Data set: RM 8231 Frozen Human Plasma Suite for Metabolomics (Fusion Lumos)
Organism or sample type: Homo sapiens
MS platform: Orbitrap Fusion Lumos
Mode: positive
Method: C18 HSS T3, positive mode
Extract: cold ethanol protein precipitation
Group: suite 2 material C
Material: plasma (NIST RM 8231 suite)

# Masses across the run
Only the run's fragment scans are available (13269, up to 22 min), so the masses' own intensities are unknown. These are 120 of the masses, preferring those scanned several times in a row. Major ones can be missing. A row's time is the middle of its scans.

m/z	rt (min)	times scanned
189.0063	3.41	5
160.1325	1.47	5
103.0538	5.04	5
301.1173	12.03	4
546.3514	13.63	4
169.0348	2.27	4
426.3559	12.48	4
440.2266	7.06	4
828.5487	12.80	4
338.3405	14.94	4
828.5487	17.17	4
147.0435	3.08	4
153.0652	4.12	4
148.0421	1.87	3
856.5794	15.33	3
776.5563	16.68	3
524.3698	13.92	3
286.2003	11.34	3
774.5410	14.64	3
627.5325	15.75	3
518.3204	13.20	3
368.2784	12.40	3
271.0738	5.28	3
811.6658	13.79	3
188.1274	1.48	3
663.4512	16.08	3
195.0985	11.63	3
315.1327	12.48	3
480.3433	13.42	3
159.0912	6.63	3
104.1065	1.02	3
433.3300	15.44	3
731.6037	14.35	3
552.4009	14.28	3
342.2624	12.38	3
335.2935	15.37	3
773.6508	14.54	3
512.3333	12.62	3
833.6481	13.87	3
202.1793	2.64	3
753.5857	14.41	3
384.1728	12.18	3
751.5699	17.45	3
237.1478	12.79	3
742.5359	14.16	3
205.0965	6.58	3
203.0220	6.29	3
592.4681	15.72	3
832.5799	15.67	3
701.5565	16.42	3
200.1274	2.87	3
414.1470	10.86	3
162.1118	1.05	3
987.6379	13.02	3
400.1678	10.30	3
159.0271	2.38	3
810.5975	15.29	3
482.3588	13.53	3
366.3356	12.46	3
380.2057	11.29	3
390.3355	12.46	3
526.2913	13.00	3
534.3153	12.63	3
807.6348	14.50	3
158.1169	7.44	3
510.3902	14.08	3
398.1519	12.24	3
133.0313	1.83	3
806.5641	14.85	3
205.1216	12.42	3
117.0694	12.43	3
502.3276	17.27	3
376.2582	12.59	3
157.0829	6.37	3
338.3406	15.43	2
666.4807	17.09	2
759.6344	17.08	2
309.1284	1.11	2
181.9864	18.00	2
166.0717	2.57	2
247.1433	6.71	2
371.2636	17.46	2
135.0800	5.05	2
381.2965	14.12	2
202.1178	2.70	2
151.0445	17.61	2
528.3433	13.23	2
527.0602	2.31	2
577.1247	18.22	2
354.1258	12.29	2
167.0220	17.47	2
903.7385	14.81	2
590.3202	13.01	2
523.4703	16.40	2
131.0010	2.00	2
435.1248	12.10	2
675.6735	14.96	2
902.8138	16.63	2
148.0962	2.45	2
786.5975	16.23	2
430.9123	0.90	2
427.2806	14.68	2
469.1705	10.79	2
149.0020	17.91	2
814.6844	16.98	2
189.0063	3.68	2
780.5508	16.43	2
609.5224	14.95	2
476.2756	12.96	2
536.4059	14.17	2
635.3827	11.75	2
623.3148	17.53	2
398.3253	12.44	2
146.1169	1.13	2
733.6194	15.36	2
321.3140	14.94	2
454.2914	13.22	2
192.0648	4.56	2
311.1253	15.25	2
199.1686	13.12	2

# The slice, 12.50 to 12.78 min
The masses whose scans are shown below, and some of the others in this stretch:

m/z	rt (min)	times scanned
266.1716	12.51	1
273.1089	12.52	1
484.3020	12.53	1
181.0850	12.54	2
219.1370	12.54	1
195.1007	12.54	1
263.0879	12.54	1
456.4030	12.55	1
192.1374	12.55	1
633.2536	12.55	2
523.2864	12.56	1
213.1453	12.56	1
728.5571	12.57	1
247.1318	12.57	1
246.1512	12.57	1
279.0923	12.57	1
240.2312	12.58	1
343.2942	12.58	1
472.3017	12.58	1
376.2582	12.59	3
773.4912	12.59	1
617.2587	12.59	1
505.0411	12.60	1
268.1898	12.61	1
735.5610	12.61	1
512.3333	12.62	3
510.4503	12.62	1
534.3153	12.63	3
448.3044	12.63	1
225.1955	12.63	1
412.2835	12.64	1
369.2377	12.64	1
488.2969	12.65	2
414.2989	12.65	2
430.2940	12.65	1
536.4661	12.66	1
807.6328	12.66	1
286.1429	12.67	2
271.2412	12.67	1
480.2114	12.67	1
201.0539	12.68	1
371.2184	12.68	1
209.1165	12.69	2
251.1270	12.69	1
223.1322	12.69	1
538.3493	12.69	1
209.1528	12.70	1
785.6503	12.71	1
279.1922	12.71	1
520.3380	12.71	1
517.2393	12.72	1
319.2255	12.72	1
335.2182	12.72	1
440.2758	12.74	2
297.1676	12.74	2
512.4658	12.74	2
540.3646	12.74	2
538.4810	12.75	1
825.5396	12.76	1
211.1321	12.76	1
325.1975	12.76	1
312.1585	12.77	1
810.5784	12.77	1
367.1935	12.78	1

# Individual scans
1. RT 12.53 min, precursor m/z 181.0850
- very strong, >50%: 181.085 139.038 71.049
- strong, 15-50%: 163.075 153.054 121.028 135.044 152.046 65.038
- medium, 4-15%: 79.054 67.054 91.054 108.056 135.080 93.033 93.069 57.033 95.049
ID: Likely formula C10H12O3 ([M+H]+, ion C10H13O3+).
Chance of each structure for C10H12O3 [M+H]+:
0.07 1-(2,4-Dihydroxyphenyl)-1-butanone, CCCC(=O)c1ccc(O)cc1O
0.05 4-hydroxy-6-[(E)-pent-1-enyl]pyran-2-one, CCCC=Cc1cc(O)cc(=O)o1
0.88 not listed

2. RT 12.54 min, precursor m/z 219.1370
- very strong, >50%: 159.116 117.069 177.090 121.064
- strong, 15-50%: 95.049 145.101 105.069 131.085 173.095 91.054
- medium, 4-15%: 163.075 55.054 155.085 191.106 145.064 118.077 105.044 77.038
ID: Composition C14H19O2+; not identified further.

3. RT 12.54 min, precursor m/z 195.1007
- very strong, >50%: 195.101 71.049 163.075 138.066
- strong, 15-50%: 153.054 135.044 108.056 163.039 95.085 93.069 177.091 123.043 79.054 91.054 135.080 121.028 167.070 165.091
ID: Composition C11H15O3+; not identified further.

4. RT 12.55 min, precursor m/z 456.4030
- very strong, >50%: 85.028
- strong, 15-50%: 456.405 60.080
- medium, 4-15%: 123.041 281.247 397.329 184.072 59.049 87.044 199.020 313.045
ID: acylcarnitine; CAR 20:0; C27H53NO4; [M+H]+.

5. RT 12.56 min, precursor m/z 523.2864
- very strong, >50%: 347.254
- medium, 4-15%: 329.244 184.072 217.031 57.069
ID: Precursor loses C6H8O6 to 347.254. Likely formula C26H44O9 ([M+Na]+, ion C26H44NaO9+).

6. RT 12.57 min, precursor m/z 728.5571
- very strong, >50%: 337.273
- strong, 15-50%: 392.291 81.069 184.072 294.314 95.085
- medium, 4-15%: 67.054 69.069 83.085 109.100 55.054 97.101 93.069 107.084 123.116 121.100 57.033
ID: Composition C41H79NO7P+; not identified further. Likely class: Glycerophospholipids.

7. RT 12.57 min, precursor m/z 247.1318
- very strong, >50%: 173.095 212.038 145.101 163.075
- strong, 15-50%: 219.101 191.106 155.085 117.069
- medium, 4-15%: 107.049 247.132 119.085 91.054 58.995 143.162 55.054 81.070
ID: Composition C15H19O3+; not identified further.
Chance of each structure for C15H20O4 [M+H-H2O]+:
0.44 2-[4-(3-ethoxy-2-methyl-3-oxopropyl)phenyl]propanoic acid, CCOC(=O)C(C)Cc1ccc(C(C)C(=O)O)cc1
0.56 not listed

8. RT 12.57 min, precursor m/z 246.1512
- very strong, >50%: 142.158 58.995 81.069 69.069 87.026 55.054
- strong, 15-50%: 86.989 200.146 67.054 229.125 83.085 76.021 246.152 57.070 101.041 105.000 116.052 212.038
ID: Composition C12H24NO2S+; not identified further. Likely class: Carboxylic acids and derivatives.

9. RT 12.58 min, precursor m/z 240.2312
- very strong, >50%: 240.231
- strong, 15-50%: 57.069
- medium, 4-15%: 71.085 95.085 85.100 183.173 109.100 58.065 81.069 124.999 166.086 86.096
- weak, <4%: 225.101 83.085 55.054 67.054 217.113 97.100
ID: Composition C15H30NO+; not identified further.
Chance of each structure for C15H31NO2 [M+H-H2O]+:
0.15 Lauric isopropanolamide, CCCCCCCCCCCC(=O)NCC(C)O
0.08 N-(3-hydroxypropyl)dodecanamide, CCCCCCCCCCCC(=O)NCCCO
0.77 not listed

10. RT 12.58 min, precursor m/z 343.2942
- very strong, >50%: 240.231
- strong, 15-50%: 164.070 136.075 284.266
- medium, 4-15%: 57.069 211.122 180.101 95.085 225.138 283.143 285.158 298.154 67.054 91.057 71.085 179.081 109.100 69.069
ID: Composition C19H39N2O3+; not identified further.

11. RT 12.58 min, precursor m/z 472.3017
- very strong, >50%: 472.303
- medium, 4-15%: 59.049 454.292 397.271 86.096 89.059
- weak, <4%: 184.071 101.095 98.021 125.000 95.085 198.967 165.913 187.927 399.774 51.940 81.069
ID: [M+Na]+ of C26H43NO5; probably glycodeoxycholic acid, CC(CCC(=O)NCC(=O)O)C1CCC2C3CCC4CC(O)CCC4(C)C3CC(O)C12C or a near isomer. Likely class: Steroids and steroid derivatives.
Chance of each structure for C26H43NO5 [M+Na]+:
0.44 glycodeoxycholic acid, CC(CCC(=O)NCC(=O)O)C1CCC2C3CCC4CC(O)CCC4(C)C3CC(O)C12C
0.05 Glycohyodeoxycholic acid, CC(CCC(=O)NCC(=O)O)C1CCC2C3CC(O)C4CC(O)CCC4(C)C3CCC12C
0.04 Glycoursodeoxycholic acid, CC(CCC(=O)NCC(=O)O)C1CCC2C3C(O)CC4CC(O)CCC4(C)C3CCC12C
0.03 CC(CCC(=O)NCC(=O)O)C1CCC2C3C(O)CC4CCCCC4(C)C3CC(O)C12C (in silico)
0.44 not listed

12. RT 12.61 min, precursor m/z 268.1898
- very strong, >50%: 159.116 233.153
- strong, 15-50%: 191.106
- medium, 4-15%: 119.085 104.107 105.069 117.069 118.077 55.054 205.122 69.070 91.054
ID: Likely formula C15H22O3 ([M+NH4]+, ion C15H26NO3+).
Chance of each structure for C15H22O3 [M+NH4]+:
0.14 CCOC(=O)C(C)c1ccc(CC(C)(C)O)cc1 (in silico)
0.03 CCOC(=O)C(C)c1ccc(C(O)C(C)C)cc1 (in silico)
0.83 not listed

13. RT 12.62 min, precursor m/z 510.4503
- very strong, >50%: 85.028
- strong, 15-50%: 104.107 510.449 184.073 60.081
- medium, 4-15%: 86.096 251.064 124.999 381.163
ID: Lipid: CAR 24:1 (C31H59NO4, [M+H]+).

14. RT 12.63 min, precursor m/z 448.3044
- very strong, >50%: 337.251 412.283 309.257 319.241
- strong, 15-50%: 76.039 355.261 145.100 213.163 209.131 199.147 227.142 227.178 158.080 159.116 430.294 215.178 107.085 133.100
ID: Neutral formula C26H43NO6 ([M+H-H2O]+); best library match glycocholic acid, SMILES CC(CCC(=O)NCC(=O)O)C1CCC2C3C(O)CC4CC(O)CCC4(C)C3CC(O)C12C. Class: Lipids and lipid-like molecules / Steroids and steroid derivatives.

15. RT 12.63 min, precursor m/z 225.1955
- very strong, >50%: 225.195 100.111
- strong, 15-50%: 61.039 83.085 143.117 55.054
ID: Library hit: Dicyclohexylurea; C13H24N2O; [M+H]+; O=C(NC1CCCCC1)NC1CCCCC1. Compound class: Organic acids and derivatives > Organic carbonic acids and derivatives.

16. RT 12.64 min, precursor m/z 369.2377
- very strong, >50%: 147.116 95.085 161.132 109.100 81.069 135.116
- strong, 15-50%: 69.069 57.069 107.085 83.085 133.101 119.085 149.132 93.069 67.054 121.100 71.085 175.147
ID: Likely formula C22H34O3 ([M+Na]+, ion C22H34NaO3+). Likely class: Steroids and steroid derivatives.
Chance of each structure for C22H34O3 [M+Na]+:
0.12 3Beta-Hydroxy-23,24-Bisnorchol-5-Enic Acid, CC(C(=O)O)C1CCC2C3CC=C4CC(O)CCC4(C)C3CCC12C
0.07 Androstanolone propionate, CCC(=O)OC1CCC2C3CCC4CC(=O)CCC4(C)C3CCC12C
0.05 COC(=O)CC1CCC2C3CC=C4CC(O)CCC4(C)C3CCC12C
0.76 not listed

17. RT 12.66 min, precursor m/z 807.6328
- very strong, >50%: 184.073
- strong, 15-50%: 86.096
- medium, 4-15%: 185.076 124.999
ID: Best ion formula, uncertain: C45H89N2NaO6P+.

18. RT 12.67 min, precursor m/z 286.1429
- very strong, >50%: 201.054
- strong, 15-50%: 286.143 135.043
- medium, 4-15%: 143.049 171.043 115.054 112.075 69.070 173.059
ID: Level 2: Piperine | C17H19NO3 | [M+H]+ | O=C(C=CC=Cc1ccc2c(c1)OCO2)N1CCCCC1. Belongs to Alkaloids and derivatives.

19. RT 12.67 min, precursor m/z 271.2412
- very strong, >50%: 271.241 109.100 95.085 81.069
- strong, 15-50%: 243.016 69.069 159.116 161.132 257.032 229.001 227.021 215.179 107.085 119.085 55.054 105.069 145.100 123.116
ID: Composition C20H31+; not identified further.

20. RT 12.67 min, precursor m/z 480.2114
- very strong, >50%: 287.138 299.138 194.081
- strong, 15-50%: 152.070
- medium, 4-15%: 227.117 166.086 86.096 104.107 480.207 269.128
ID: Likely formula C26H29N3O6 ([M+H]+, ion C26H30N3O6+).

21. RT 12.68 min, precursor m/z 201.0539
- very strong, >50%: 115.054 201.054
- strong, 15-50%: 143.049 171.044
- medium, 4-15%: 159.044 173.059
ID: Composition C12H9O3+; not identified further. Likely class: Benzodioxoles.

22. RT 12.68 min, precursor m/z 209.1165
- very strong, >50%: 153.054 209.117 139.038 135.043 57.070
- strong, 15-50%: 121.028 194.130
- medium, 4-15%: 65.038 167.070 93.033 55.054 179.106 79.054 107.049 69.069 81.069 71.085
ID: Composition C12H17O3+; not identified further.

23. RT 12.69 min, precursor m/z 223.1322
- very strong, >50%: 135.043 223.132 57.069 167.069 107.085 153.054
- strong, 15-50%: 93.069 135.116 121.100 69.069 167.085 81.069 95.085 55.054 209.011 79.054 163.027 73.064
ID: Composition C13H19O3+; not identified further.

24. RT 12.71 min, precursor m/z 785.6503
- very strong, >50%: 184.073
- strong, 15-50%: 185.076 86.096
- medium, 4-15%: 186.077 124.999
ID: Level 3: SM 40:2;O2 | C45H89N2O6P | [M+H]+.

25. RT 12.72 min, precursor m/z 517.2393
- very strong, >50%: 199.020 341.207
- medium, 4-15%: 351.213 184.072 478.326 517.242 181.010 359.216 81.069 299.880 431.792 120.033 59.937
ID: Likely formula C26H38O9 ([M+Na]+, ion C26H38NaO9+).

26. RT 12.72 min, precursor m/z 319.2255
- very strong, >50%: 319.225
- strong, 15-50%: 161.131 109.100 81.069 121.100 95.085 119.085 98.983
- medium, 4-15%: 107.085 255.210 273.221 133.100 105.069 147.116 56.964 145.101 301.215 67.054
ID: Composition C20H31O3+; not identified further.

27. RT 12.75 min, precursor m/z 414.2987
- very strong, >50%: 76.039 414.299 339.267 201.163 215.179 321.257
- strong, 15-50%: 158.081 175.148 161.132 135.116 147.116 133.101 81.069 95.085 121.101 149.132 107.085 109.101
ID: Composition C26H40NO3+; not identified further. Likely class: Steroids and steroid derivatives.

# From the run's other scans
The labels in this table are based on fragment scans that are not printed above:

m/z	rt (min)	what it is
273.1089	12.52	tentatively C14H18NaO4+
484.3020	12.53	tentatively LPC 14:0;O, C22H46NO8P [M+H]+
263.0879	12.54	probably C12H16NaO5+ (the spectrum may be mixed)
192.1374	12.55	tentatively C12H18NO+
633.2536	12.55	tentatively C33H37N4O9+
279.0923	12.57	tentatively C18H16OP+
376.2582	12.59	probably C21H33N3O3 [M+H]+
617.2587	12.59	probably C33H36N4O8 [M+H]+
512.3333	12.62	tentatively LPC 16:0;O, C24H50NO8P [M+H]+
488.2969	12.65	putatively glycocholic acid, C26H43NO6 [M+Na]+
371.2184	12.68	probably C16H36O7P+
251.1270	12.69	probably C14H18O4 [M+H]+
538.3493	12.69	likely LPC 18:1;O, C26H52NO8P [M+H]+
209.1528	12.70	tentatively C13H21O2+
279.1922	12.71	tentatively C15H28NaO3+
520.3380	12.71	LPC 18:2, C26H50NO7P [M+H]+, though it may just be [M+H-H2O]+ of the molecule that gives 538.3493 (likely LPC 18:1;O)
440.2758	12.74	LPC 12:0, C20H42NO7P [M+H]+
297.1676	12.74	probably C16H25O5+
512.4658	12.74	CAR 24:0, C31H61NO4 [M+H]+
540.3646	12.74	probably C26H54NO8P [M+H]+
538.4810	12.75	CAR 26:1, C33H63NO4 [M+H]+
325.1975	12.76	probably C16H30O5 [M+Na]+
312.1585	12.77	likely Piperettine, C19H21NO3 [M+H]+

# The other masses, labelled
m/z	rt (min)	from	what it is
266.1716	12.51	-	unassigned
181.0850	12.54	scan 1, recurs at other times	probably C10H12O3 [M+H]+ (perhaps background, or a peak's tail)
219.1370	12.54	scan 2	C14H19O2+
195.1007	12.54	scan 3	C11H15O3+
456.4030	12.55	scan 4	CAR 20:0, C27H53NO4 [M+H]+
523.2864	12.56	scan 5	probably C26H44O9 [M+Na]+
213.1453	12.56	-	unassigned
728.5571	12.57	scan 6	C41H79NO7P+
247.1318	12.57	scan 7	C15H19O3+
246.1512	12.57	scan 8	C12H24NO2S+
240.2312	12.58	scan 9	C15H30NO+
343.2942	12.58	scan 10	C19H39N2O3+
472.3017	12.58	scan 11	likely glycodeoxycholic acid or an isomer, C26H43NO5 [M+Na]+
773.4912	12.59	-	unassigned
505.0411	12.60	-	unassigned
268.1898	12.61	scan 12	probably C15H22O3 [M+NH4]+
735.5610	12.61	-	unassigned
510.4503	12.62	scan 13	CAR 24:1, C31H59NO4 [M+H]+
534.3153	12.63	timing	probably [M+Na]+ of the molecule that gives 512.3333 (tentatively LPC 16:0;O)
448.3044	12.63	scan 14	putatively glycocholic acid, C26H43NO6 [M+H-H2O]+
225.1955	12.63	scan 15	putatively Dicyclohexylurea, C13H24N2O [M+H]+, usually a lab contaminant
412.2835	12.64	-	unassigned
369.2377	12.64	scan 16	probably C22H34O3 [M+Na]+
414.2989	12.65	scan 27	C26H40NO3+
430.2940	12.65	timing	probably [M+H-2H2O]+ of the molecule that gives 448.3044 (putatively glycocholic acid)
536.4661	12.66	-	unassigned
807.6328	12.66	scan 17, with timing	probably [M+Na]+ of the molecule that gives 785.6503 (SM 40:2;O2)
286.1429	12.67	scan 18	putatively Piperine, C17H19NO3 [M+H]+
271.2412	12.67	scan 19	C20H31+
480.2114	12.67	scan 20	probably C26H29N3O6 [M+H]+
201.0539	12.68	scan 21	C12H9O3+
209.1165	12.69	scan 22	C12H17O3+
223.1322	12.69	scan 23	C13H19O3+
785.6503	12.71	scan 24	SM 40:2;O2, C45H89N2O6P [M+H]+
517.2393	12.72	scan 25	probably C26H38O9 [M+Na]+
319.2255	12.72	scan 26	C20H31O3+
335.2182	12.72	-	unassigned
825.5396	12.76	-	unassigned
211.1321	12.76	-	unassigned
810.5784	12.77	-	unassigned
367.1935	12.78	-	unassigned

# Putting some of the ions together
- At 12.62 min, 2 masses probably come from one molecule, tentatively LPC 16:0;O (C24H50NO8P): 512.3333 [M+H]+ and 534.3153 [M+Na]+.
- At 12.63 min, 2 masses probably come from one molecule, putatively glycocholic acid (C26H43NO6): 448.3044 [M+H-H2O]+ and 430.2940 [M+H-2H2O]+.
- At 12.71 min, 2 masses probably come from one molecule, SM 40:2;O2 (C45H89N2O6P): 785.6503 [M+H]+ and 807.6328 [M+Na]+.